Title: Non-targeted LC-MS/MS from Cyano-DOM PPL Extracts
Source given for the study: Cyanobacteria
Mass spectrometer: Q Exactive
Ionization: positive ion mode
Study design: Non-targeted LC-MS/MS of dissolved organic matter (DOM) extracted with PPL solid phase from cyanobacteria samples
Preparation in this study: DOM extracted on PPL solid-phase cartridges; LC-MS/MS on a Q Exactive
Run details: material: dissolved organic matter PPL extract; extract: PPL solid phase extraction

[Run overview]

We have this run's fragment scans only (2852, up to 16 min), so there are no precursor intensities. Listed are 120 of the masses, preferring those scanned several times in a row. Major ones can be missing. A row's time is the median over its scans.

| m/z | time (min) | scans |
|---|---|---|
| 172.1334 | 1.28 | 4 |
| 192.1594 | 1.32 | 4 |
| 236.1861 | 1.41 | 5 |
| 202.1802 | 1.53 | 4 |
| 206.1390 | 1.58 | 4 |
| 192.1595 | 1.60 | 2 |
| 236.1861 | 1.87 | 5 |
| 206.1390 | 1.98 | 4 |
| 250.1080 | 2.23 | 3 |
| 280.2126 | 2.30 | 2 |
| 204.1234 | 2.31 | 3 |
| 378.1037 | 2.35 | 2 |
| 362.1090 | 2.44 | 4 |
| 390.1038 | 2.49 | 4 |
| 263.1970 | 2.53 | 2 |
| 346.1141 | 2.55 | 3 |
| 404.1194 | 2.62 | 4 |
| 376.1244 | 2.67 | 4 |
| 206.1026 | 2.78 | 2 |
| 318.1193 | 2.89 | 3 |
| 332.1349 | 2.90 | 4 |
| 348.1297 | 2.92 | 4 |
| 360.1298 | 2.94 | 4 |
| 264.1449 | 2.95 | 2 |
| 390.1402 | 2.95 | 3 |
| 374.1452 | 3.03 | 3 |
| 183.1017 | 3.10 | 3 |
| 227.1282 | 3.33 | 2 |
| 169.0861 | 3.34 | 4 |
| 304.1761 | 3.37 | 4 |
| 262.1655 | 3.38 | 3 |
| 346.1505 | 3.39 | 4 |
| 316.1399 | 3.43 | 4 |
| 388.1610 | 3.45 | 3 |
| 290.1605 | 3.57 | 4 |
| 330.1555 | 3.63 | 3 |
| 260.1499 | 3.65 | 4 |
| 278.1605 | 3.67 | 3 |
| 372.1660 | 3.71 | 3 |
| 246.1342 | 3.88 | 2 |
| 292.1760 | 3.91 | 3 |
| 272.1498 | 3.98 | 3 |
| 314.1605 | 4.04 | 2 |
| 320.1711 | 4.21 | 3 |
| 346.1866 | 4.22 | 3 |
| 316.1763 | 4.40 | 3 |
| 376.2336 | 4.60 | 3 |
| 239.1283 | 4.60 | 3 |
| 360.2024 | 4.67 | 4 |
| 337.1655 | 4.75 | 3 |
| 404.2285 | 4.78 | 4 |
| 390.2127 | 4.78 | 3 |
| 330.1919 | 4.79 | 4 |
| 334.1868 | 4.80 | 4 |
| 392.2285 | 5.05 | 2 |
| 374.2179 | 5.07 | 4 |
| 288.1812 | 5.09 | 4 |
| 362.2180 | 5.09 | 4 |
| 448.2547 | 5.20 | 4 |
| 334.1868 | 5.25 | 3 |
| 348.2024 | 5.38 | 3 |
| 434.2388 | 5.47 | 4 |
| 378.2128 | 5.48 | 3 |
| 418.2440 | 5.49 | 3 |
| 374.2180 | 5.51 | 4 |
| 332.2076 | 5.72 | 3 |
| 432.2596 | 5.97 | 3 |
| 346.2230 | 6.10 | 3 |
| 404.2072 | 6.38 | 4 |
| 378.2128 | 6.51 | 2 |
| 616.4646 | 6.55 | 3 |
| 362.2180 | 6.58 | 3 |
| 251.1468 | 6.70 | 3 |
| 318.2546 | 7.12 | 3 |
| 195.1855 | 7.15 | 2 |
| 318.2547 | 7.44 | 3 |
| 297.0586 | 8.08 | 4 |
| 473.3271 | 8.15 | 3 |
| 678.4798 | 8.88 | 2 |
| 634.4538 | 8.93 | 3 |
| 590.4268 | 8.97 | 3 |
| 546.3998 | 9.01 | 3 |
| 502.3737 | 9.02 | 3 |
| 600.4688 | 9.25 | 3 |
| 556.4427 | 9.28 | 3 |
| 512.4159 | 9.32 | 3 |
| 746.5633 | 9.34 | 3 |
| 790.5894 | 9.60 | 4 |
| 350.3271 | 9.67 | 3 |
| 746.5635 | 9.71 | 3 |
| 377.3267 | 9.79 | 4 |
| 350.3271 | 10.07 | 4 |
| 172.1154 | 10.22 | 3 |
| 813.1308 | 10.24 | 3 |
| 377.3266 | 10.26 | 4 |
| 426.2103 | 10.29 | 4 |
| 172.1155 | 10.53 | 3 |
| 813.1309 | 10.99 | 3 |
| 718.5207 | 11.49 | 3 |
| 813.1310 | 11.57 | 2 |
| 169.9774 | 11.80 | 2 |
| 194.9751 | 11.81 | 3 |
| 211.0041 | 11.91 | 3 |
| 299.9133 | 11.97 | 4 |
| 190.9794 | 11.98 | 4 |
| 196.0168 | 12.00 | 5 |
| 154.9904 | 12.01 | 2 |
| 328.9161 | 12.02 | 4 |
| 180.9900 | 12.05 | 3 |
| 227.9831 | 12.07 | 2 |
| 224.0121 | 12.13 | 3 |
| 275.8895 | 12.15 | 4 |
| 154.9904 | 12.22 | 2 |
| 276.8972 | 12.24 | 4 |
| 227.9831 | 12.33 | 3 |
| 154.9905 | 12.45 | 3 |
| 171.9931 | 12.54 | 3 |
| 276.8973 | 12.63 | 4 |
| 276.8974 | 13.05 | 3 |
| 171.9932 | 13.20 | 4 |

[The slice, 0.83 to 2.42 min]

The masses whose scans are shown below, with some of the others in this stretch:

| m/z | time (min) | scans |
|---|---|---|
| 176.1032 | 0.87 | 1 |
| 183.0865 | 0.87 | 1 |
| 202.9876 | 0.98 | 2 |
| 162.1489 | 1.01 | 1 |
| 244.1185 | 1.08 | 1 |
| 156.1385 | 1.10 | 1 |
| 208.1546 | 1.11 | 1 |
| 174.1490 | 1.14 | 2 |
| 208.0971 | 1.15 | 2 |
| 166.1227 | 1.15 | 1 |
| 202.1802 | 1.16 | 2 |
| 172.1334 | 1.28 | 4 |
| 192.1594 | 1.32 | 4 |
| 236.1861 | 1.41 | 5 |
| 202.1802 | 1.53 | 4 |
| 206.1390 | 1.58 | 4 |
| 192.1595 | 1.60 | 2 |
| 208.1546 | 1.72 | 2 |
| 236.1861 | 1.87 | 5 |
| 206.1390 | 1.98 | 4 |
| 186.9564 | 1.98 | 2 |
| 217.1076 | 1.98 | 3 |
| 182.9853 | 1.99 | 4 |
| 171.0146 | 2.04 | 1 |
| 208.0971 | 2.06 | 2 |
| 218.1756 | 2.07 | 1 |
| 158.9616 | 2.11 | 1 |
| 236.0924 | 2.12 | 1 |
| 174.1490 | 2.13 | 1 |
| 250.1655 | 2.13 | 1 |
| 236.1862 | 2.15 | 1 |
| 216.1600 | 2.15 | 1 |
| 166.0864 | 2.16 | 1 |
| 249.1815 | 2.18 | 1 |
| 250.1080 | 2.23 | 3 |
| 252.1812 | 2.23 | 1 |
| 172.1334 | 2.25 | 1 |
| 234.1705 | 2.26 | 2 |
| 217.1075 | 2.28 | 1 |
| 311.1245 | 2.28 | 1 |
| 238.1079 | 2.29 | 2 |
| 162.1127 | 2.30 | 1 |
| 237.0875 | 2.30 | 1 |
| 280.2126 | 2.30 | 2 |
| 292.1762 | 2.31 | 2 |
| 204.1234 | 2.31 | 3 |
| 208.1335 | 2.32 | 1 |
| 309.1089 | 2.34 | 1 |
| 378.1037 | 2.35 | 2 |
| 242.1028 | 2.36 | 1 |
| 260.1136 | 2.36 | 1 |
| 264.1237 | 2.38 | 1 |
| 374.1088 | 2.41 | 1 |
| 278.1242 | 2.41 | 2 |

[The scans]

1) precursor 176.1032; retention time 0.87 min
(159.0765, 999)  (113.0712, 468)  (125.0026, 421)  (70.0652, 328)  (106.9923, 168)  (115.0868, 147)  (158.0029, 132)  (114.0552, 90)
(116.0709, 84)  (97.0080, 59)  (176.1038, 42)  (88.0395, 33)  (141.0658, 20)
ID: Likely formula C6H13N3O3 ([M+H]+, ion C6H14N3O3+). Class: Carboxylic acids and derivatives.
Chance of each structure for C6H13N3O3 [M+H]+:
  0.14 Citrulline, NC(=O)NCCCC(N)C(=O)O
  0.86 something else
Peak formulas, by exact mass:
  m/z 176.1038 C6H14N3O3+ (precursor)
  m/z 159.0765 C6H11N2O3+ (NH3 lost)
  m/z 116.0709 C5H10NO2+ (CH4N2O lost)
  m/z 115.0868 C5H11N2O+ (CH3NO2 lost)
  m/z 114.0552 C5H8NO2+ (CH6N2O lost)
  m/z 113.0712 C5H9N2O+ (CH5NO2 lost)
  m/z 70.0652 C4H8N+ (C2H6N2O3 lost)

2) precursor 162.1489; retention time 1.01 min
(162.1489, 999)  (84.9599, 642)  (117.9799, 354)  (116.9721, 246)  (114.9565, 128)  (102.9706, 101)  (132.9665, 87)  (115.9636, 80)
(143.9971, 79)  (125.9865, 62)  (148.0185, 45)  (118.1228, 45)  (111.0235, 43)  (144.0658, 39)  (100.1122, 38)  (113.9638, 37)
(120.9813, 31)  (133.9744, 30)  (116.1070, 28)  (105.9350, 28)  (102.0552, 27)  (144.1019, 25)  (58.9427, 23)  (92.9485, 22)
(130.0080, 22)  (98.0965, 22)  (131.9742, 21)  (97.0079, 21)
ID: Best ion formula, uncertain: C8H20NO2+. Some main peaks are unassigned, so the spectrum may be mixed.

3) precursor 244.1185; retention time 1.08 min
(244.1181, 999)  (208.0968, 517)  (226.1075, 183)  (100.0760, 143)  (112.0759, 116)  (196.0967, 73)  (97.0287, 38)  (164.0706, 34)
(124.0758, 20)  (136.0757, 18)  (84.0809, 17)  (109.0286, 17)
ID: Ion formula C11H18NO5+; adduct and structure open. Class: Organooxygen compounds.
Chance of each structure for C11H19NO6 [M+H-H2O]+:
  0.09 O=C1CCCCN1CC1(O)OC(CO)C(O)C1O (in silico)
  0.04 O=C1CCCCN1CC1(O)OCC(O)C(O)C1O (in silico)
  0.87 something else
Peak formulas, by exact mass:
  m/z 244.1181 C11H18NO5+ (precursor)
  m/z 226.1075 C11H16NO4+ (H2O lost)
  m/z 208.0968 C11H14NO3+ (2 H2O lost)
  m/z 196.0967 C10H14NO3+ (CH4O2 lost)
  m/z 164.0706 C9H10NO2+
  m/z 112.0759 C6H10NO+ (C5H8O4 lost)
  m/z 100.0760 C5H10NO+ (C6H8O4 lost)
  m/z 97.0287 C5H5O2+ (C6H13NO3 lost)

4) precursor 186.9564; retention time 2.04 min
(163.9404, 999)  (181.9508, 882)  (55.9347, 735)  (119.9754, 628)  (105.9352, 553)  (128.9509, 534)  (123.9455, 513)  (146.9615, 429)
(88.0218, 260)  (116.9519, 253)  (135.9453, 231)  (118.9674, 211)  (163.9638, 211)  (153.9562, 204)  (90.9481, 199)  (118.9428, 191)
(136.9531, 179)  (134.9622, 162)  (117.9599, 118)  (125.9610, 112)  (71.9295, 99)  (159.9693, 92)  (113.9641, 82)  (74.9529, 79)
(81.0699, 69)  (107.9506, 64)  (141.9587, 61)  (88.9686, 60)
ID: Likely inorganic or metal-containing ion.

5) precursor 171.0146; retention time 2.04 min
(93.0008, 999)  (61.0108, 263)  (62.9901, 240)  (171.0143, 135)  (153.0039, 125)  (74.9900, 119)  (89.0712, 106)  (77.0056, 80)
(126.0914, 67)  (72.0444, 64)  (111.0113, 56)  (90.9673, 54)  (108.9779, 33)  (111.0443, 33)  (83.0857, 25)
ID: Likely formula C4H10O3S2 ([M+H]+, ion C4H11O3S2+).
Peak formulas, by exact mass:
  m/z 171.0143 C4H11O3S2+ (precursor)
  m/z 153.0039 C4H9O2S2+ (H2O lost)
  m/z 111.0113 C2H7O3S+ (C2H4S lost)
  m/z 93.0008 C2H5O2S+ (C2H6OS lost)
  m/z 90.9673 C2H3S2+
  m/z 77.0056 C2H5OS+ (C2H6O2S lost)
  m/z 74.9900 C2H3OS+
  m/z 62.9901 CH3OS+ (C3H8O2S lost)
  m/z 61.0108 C2H5S+ (C2H6O3S lost)

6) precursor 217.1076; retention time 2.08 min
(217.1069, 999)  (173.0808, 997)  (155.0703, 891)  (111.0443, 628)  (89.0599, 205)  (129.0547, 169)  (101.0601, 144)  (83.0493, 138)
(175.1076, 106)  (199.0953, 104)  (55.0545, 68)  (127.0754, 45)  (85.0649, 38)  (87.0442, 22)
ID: [M+H]+ of C10H16O5; a weak lead is Lactone G (AA-DEG), O=C1CCCCC(=O)OCCOCCO1 or something close to it.
Chance of each structure for C10H16O5 [M+H]+:
  0.31 Lactone G (AA-DEG), O=C1CCCCC(=O)OCCOCCO1
  0.69 something else
Peak formulas, by exact mass:
  m/z 217.1069 C10H17O5+ (precursor)
  m/z 173.0808 C8H13O4+ (C2H4O lost)
  m/z 155.0703 C8H11O3+ (C2H6O2 lost)
  m/z 129.0547 C6H9O3+ (C4H8O2 lost)
  m/z 127.0754 C7H11O2+ (C3H6O3 lost)
  m/z 111.0443 C6H7O2+ (C4H10O3 lost)
  m/z 101.0601 C5H9O2+ (C5H8O3 lost)
  m/z 89.0599 C4H9O2+ (C6H8O3 lost)
  m/z 83.0493 C5H7O+ (C5H10O4 lost)
  m/z 55.0545 C4H7+ (C6H10O5 lost)

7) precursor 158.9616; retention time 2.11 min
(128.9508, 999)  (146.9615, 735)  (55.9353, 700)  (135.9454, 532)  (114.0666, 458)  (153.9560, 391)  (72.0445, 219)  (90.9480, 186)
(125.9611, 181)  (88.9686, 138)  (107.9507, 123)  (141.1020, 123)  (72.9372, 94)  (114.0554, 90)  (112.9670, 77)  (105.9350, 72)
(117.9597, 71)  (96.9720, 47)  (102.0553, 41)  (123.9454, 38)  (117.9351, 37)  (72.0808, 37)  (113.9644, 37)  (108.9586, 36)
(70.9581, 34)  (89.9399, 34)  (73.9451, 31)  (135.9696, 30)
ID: Likely salt cluster ion.

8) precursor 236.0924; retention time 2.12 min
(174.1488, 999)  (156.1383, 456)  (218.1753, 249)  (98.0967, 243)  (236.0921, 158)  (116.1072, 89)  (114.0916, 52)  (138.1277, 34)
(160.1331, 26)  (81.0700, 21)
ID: Best ion formula, uncertain: C12H14NO4+. A better scan would help confirm this.

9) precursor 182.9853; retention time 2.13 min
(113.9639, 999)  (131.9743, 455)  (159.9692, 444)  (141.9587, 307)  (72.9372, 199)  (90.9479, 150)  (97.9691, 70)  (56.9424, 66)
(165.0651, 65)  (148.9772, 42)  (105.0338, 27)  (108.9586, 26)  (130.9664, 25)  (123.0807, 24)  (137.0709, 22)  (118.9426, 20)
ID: Likely inorganic or metal-containing ion.

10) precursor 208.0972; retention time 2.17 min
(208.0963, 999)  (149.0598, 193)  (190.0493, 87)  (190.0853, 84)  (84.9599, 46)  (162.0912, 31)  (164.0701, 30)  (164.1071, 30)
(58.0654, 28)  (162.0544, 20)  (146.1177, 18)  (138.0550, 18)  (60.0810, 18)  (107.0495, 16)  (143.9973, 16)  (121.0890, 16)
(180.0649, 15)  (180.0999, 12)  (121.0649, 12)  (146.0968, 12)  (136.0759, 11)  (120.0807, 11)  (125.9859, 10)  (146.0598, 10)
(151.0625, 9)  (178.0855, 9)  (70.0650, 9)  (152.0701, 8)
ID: Likely formula C11H13NO3 ([M+H]+, ion C11H14NO3+).
Peak formulas, by exact mass:
  m/z 208.0963 C11H14NO3+ (precursor)
  m/z 180.0649 C9H10NO3+ (C2H4 lost)
  m/z 178.0855 C10H12NO2+ (CH2O lost)
  m/z 164.1071 C10H14NO+ (CO2 lost)
  m/z 164.0701 C9H10NO2+ (C2H4O lost)
  m/z 162.0912 C10H12NO+ (CH2O2 lost)
  m/z 162.0544 C9H8NO2+ (C2H6O lost)
  m/z 152.0701 C8H10NO2+ (C3H4O lost)
  m/z 149.0598 C9H9O2+ (C2H5NO lost)
  m/z 146.0968 C10H12N+ (CH2O3 lost)
  m/z 146.0598 C9H8NO+ (C2H6O2 lost)
  m/z 138.0550 C7H8NO2+ (C4H6O lost)
  m/z 136.0759 C8H10NO+ (C3H4O2 lost)
  m/z 121.0649 C8H9O+ (C3H5NO2 lost)
  m/z 120.0807 C8H10N+ (C3H4O3 lost)
  m/z 107.0495 C7H7O+ (C4H7NO2 lost)
  m/z 70.0650 C4H8N+ (C7H6O3 lost)
  m/z 60.0810 C3H10N+ (C8H4O3 lost)
  m/z 58.0654 C3H8N+ (C8H6O3 lost)

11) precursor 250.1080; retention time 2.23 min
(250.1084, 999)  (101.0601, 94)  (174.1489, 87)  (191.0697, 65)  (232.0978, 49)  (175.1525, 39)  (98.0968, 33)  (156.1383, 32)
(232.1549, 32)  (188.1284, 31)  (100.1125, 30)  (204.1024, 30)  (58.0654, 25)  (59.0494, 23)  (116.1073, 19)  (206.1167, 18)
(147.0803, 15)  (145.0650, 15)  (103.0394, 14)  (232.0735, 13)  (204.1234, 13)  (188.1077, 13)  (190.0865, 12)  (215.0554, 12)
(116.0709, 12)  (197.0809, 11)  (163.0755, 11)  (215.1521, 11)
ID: Best ion formula, uncertain: C13H16NO4+. A better scan would help confirm this.
Peak formulas, by exact mass:
  m/z 250.1084 C13H16NO4+ (precursor)
  m/z 232.0978 C13H14NO3+ (H2O lost)
  m/z 232.0735 C13H12O4+•
  m/z 204.1024 C12H14NO2+ (CH2O2 lost)
  m/z 197.0809 C10H13O4+ (C3H3N lost)
  m/z 191.0697 C11H11O3+ (C2H5NO lost)
  m/z 190.0865 C11H12NO2+ (C2H4O2 lost)
  m/z 188.1077 C12H14NO+ (CH2O3 lost)
  m/z 163.0755 C10H11O2+ (C3H5NO2 lost)
  m/z 147.0803 C10H11O+ (C3H5NO3 lost)
  m/z 145.0650 C10H9O+ (C3H7NO3 lost)
  m/z 116.0709 C5H10NO2+ (C8H6O2 lost)
  m/z 103.0394 C4H7O3+ (C9H9NO lost)
  m/z 101.0601 C5H9O2+ (C8H7NO2 lost)
  m/z 98.0968 C6H12N+ (C7H4O4 lost)
  m/z 59.0494 C3H7O+ (C10H9NO3 lost)
  m/z 58.0654 C3H8N+ (C10H8O4 lost)

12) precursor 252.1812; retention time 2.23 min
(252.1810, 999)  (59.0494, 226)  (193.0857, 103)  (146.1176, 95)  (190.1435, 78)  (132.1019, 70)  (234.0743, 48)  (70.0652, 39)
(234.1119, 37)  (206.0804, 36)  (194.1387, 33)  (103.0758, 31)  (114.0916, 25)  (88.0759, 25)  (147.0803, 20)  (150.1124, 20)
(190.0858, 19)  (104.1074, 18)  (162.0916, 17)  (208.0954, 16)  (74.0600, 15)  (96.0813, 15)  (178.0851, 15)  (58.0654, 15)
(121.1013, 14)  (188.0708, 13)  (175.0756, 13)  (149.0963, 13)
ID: Likely formula C11H25NO5 ([M+H]+, ion C11H26NO5+).
Peak formulas, by exact mass:
  m/z 252.1810 C11H26NO5+ (precursor)
  m/z 194.1387 C8H20NO4+ (C3H6O lost)
  m/z 190.1435 C9H20NO3+ (C2H6O2 lost)
  m/z 150.1124 C6H16NO3+ (C5H10O2 lost)
  m/z 149.0963 C10H13O+
  m/z 146.1176 C7H16NO2+ (C4H10O3 lost)
  m/z 132.1019 C6H14NO2+ (C5H12O3 lost)
  m/z 121.1013 C9H13+
  m/z 114.0916 C6H12NO+
  m/z 104.1074 C5H14NO+ (C6H12O4 lost)
  m/z 103.0758 C5H11O2+ (C6H15NO3 lost)
  m/z 96.0813 C6H10N+
  m/z 88.0759 C4H10NO+ (C7H16O4 lost)
  m/z 74.0600 C3H8NO+ (C8H18O4 lost)
  m/z 70.0652 C4H8N+
  m/z 59.0494 C3H7O+ (C8H19NO4 lost)
  m/z 58.0654 C3H8N+ (C8H18O5 lost)

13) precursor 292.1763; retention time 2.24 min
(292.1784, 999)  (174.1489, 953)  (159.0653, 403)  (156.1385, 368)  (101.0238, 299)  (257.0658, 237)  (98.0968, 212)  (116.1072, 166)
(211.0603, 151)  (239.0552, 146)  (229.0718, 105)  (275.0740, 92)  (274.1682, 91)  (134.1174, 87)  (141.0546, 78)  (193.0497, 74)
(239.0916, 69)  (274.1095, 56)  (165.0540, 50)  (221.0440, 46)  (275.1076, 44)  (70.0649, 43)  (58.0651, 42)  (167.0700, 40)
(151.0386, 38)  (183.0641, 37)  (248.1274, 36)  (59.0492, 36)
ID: Ranked ion formulas (unconfirmed): C13H26NO6+, score 0.90. If right, neutral C13H25NO6, [M+H]+. Under C13H26NO6+: fragment formulas: 174.1489 C9H20NO2+, 159.0653 C7H11O4+, 156.1385 C9H18NO+, 141.0546 C7H9O3+, 134.1174 C6H16NO2+, 116.1072 C6H14NO+, 101.0238 C4H5O3+, 98.0968 C6H12N+, 70.0649 C4H8N+, 58.0651 C3H8N+. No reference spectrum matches.

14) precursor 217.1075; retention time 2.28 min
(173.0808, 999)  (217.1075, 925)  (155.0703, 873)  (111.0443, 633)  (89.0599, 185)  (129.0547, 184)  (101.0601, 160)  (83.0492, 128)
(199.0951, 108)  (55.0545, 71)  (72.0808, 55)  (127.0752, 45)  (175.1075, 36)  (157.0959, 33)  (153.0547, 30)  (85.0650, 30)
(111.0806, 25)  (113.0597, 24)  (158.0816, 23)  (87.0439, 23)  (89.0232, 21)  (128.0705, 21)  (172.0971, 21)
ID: [M+H]+ of C10H16O5; a weak lead is Lactone G (AA-DEG), O=C1CCCCC(=O)OCCOCCO1 or something close to it.
Chance of each structure for C10H16O5 [M+H]+:
  0.31 Lactone G (AA-DEG), O=C1CCCCC(=O)OCCOCCO1
  0.69 something else
Peak formulas, by exact mass:
  m/z 217.1075 C10H17O5+ (precursor)
  m/z 173.0808 C8H13O4+ (C2H4O lost)
  m/z 155.0703 C8H11O3+ (C2H6O2 lost)
  m/z 129.0547 C6H9O3+ (C4H8O2 lost)
  m/z 127.0752 C7H11O2+ (C3H6O3 lost)
  m/z 111.0443 C6H7O2+ (C4H10O3 lost)
  m/z 101.0601 C5H9O2+ (C5H8O3 lost)
  m/z 89.0599 C4H9O2+ (C6H8O3 lost)
  m/z 83.0492 C5H7O+ (C5H10O4 lost)
  m/z 55.0545 C4H7+ (C6H10O5 lost)

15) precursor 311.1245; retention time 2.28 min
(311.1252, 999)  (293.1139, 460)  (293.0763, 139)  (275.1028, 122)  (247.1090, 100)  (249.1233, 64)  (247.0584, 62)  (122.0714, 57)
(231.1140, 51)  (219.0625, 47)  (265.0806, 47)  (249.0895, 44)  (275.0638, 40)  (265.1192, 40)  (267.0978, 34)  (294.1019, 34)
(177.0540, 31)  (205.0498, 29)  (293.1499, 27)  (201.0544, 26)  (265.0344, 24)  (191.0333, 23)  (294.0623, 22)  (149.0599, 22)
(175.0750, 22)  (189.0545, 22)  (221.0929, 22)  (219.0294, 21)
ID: Ion formula C14H19N2O6+; adduct and structure open.
Chance of each structure for C14H18N2O6 [M+H]+:
  0.17 O=C(O)CCCCN=CC=C1C=C(C(=O)O)NC(C(=O)O)C1
  0.16 O=C(O)CCCNC1=CC(=O)C(NCCCC(=O)O)=CC1=O
  0.67 something else
Peak formulas, by exact mass:
  m/z 311.1252 C14H19N2O6+ (precursor)
  m/z 293.1139 C14H17N2O5+ (H2O lost)
  m/z 275.1028 C14H15N2O4+ (2 H2O lost)
  m/z 267.0978 C12H15N2O5+ (C2H4O lost)
  m/z 265.1192 C13H17N2O4+ (CH2O2 lost)
  m/z 249.1233 C13H17N2O3+ (CH2O3 lost)
  m/z 247.1090 C13H15N2O3+ (CH2O2 + H2O lost)
  m/z 231.1140 C13H15N2O2+ (CH4O4 lost)
  m/z 221.0929 C11H13N2O3+ (C3H6O3 lost)
  m/z 219.0294 C11H7O5+
  m/z 205.0498 C11H9O4+ (C3H10N2O2 lost)
  m/z 201.0544 C12H9O3+
  m/z 191.0333 C10H7O4+ (C4H12N2O2 lost)
  m/z 189.0545 C11H9O3+ (C3H10N2O3 lost)
  m/z 177.0540 C10H9O3+ (C4H10N2O3 lost)
  m/z 175.0750 C11H11O2+ (C3H8N2O4 lost)
  m/z 149.0599 C9H9O2+ (C5H10N2O4 lost)

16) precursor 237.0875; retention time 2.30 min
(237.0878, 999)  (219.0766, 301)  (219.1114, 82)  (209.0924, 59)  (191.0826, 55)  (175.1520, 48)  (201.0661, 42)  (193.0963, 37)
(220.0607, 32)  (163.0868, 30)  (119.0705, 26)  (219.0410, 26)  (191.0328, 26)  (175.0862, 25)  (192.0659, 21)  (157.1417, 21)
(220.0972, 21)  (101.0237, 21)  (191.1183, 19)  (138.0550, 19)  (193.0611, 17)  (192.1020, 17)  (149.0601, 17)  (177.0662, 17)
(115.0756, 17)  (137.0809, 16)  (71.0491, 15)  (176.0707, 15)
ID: Ion formula C11H13N2O4+; adduct and structure open.
Peak formulas, by exact mass:
  m/z 237.0878 C11H13N2O4+ (precursor)
  m/z 220.0607 C11H10NO4+ (NH3 lost)
  m/z 219.0766 C11H11N2O3+ (H2O lost)
  m/z 209.0924 C10H13N2O3+ (CO lost)
  m/z 201.0661 C11H9N2O2+ (2 H2O lost)
  m/z 193.0611 C9H9N2O3+ (C2H4O lost)
  m/z 192.0659 C10H10NO3+ (CH3NO lost)
  m/z 191.0826 C10H11N2O2+ (CH2O2 lost)
  m/z 177.0662 C9H9N2O2+ (C2H4O2 lost)
  m/z 176.0707 C10H10NO2+ (CH3NO2 lost)
  m/z 175.0862 C10H11N2O+ (CH2O3 lost)
  m/z 163.0868 C9H11N2O+ (C2H2O3 lost)
  m/z 149.0601 C9H9O2+ (C2H4N2O2 lost)
  m/z 138.0550 C7H8NO2+ (C4H5NO2 lost)
  m/z 101.0237 C4H5O3+ (C7H8N2O lost)
  m/z 71.0491 C4H7O+ (C7H6N2O3 lost)

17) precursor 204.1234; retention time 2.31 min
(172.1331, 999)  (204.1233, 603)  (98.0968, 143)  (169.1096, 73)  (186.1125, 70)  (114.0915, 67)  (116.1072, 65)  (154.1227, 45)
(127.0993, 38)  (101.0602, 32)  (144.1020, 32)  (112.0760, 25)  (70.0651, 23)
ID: Ion formula C9H18NO4+; adduct and structure open.

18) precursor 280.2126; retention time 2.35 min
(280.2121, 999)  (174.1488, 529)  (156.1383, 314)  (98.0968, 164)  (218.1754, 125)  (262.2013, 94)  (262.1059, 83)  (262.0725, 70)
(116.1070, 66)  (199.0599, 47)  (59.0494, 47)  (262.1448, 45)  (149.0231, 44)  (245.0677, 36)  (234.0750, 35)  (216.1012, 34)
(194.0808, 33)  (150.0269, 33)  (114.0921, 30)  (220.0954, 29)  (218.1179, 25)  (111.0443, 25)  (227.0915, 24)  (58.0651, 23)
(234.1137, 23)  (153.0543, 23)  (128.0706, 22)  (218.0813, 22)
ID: Likely formula C13H29NO5 ([M+H]+, ion C13H30NO5+). A better scan would help confirm this.
Chance of each structure for C13H29NO5 [M+H]+:
  0.16 CCC(O)CN(CCOCCOCCO)CC(C)O
  0.84 something else
Peak formulas, by exact mass:
  m/z 280.2121 C13H30NO5+ (precursor)
  m/z 262.2013 C13H28NO4+ (H2O lost)
  m/z 218.1754 C11H24NO3+ (C2H6O2 lost)
  m/z 174.1488 C9H20NO2+ (C4H10O3 lost)
  m/z 128.0706 C6H10NO2+
  m/z 116.1070 C6H14NO+ (C7H16O4 lost)
  m/z 114.0921 C6H12NO+
  m/z 111.0443 C6H7O2+
  m/z 98.0968 C6H12N+
  m/z 59.0494 C3H7O+
  m/z 58.0651 C3H8N+

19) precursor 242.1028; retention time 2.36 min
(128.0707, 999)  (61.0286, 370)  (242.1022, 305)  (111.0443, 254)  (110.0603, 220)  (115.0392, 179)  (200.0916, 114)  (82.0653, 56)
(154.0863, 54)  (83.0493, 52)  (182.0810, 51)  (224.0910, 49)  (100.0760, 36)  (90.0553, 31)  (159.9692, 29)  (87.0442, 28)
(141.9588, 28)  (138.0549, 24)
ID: Ion formula C11H16NO5+; adduct and structure open.
Peak formulas, by exact mass:
  m/z 242.1022 C11H16NO5+ (precursor)
  m/z 224.0910 C11H14NO4+ (H2O lost)
  m/z 200.0916 C9H14NO4+ (C2H2O lost)
  m/z 182.0810 C9H12NO3+ (C2H4O2 lost)
  m/z 154.0863 C8H12NO2+ (C3H4O3 lost)
  m/z 128.0707 C6H10NO2+ (C5H6O3 lost)
  m/z 115.0392 C5H7O3+ (C6H9NO2 lost)
  m/z 111.0443 C6H7O2+ (C5H9NO3 lost)
  m/z 110.0603 C6H8NO+ (C5H8O4 lost)
  m/z 83.0493 C5H7O+ (C6H9NO4 lost)
  m/z 82.0653 C5H8N+ (C6H8O5 lost)
  m/z 61.0286 C2H5O2+ (C9H11NO3 lost)

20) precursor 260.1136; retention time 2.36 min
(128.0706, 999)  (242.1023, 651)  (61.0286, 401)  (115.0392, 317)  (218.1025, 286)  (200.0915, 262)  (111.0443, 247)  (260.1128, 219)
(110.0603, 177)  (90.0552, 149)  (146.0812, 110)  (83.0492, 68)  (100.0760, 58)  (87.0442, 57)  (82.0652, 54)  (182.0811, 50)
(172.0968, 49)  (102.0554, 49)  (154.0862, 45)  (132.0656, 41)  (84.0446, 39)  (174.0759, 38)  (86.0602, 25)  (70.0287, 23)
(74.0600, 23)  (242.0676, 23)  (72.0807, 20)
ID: Ion formula C11H18NO6+; adduct and structure open.
Peak formulas, by exact mass:
  m/z 260.1128 C11H18NO6+ (precursor)
  m/z 242.1023 C11H16NO5+ (H2O lost)
  m/z 218.1025 C9H16NO5+ (C2H2O lost)
  m/z 200.0915 C9H14NO4+ (C2H4O2 lost)
  m/z 182.0811 C9H12NO3+ (C2H6O3 lost)
  m/z 172.0968 C8H14NO3+ (C3H4O3 lost)
  m/z 154.0862 C8H12NO2+ (C3H6O4 lost)
  m/z 146.0812 C6H12NO3+ (C5H6O3 lost)
  m/z 132.0656 C5H10NO3+ (C6H8O3 lost)
  m/z 128.0706 C6H10NO2+ (C5H8O4 lost)
  m/z 115.0392 C5H7O3+ (C6H11NO3 lost)
  m/z 111.0443 C6H7O2+ (C5H11NO4 lost)
  m/z 110.0603 C6H8NO+ (C5H10O5 lost)
  m/z 102.0554 C4H8NO2+ (C7H10O4 lost)
  m/z 100.0760 C5H10NO+ (C6H8O5 lost)
  m/z 90.0552 C3H8NO2+ (C8H10O4 lost)
  m/z 87.0442 C4H7O2+ (C7H11NO4 lost)
  m/z 83.0492 C5H7O+ (C6H11NO5 lost)
  m/z 82.0652 C5H8N+ (C6H10O6 lost)
  m/z 61.0286 C2H5O2+ (C9H13NO4 lost)

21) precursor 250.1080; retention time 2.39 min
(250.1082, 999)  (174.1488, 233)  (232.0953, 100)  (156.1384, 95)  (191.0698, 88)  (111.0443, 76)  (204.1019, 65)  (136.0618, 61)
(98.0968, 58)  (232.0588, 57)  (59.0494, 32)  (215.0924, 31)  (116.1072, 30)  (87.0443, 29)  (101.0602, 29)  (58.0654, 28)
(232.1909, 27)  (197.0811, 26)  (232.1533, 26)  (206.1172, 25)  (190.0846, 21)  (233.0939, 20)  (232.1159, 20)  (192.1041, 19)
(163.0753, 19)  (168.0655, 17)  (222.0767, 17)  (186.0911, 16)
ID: Best ion formula, uncertain: C13H16NO4+. A better scan would help confirm this.

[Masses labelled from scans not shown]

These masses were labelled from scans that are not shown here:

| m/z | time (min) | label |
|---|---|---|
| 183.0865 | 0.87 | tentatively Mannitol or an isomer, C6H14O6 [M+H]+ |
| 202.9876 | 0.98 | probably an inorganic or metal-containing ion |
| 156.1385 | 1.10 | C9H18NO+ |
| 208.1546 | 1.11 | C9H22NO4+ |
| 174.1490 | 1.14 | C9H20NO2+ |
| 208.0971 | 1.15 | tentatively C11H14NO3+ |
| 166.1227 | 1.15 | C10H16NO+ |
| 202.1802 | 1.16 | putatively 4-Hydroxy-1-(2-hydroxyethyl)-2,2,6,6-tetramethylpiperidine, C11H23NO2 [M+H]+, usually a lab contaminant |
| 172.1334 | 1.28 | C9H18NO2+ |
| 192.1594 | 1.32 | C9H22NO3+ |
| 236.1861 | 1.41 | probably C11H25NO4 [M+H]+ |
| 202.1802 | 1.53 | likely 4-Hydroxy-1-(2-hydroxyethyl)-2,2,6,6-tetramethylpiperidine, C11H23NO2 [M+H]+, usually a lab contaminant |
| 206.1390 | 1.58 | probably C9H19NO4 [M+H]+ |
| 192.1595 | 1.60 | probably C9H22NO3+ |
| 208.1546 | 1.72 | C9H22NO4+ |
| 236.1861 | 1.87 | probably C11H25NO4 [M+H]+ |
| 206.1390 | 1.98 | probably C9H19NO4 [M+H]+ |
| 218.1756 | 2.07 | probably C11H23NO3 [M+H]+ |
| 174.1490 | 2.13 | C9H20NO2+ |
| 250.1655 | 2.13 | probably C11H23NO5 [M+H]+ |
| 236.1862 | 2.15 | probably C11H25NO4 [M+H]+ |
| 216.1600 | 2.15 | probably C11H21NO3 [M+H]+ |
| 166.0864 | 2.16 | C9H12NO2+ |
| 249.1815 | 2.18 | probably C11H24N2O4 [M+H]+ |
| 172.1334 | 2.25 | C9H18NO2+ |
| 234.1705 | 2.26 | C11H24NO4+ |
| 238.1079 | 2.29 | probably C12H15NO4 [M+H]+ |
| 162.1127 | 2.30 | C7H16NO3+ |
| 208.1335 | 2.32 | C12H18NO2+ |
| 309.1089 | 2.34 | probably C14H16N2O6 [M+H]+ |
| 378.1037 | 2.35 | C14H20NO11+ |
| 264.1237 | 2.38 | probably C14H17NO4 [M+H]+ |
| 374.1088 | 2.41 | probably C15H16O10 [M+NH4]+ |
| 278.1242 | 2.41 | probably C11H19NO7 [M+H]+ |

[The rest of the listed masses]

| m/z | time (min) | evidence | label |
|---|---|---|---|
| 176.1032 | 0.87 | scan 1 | probably C6H13N3O3 [M+H]+ |
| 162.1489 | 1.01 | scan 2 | tentatively C8H20NO2+ (the spectrum may be mixed) |
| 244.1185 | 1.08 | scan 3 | C11H18NO5+ |
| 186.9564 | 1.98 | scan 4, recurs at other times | probably an inorganic or metal-containing ion (perhaps background, or a peak's tail) |
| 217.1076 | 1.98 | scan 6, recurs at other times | tentatively Lactone G (AA-DEG) or an isomer, C10H16O5 [M+H]+, usually a lab contaminant (perhaps background, or a peak's tail) |
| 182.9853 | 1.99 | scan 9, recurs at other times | probably an inorganic or metal-containing ion (perhaps background, or a peak's tail) |
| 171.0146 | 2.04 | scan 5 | probably C4H10O3S2 [M+H]+ |
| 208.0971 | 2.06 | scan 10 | probably C11H13NO3 [M+H]+ |
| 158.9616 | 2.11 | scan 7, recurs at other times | probably a salt cluster ion (perhaps background, or a peak's tail) |
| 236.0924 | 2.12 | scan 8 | tentatively C12H14NO4+ |
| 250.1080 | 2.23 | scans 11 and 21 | tentatively C13H16NO4+ |
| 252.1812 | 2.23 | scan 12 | probably C11H25NO5 [M+H]+ |
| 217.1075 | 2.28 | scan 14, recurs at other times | tentatively Lactone G (AA-DEG) or an isomer, C10H16O5 [M+H]+, usually a lab contaminant (perhaps background, or a peak's tail) |
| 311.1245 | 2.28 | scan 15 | C14H19N2O6+ |
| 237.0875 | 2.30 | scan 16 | C11H13N2O4+ |
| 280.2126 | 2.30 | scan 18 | probably C13H29NO5 [M+H]+ |
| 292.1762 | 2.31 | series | probably an ethoxylated polymer, one of a series 44.026 Da apart in neutral mass |
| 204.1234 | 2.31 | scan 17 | probably C9H18NO4+, in a PEG-type series, so probably a contaminant |
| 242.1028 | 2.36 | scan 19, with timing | probably [M+H-2H2O]+ of the molecule that gives 278.1242 (C11H19NO7) |
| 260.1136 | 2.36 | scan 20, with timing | probably [M+H-H2O]+ of the molecule that gives 278.1242 (C11H19NO7) |

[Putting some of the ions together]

- At 2.41 min, 3 masses probably come from one molecule, C11H19NO7: 278.1242 [M+H]+, 260.1136 [M+H-H2O]+ and 242.1028 [M+H-2H2O]+.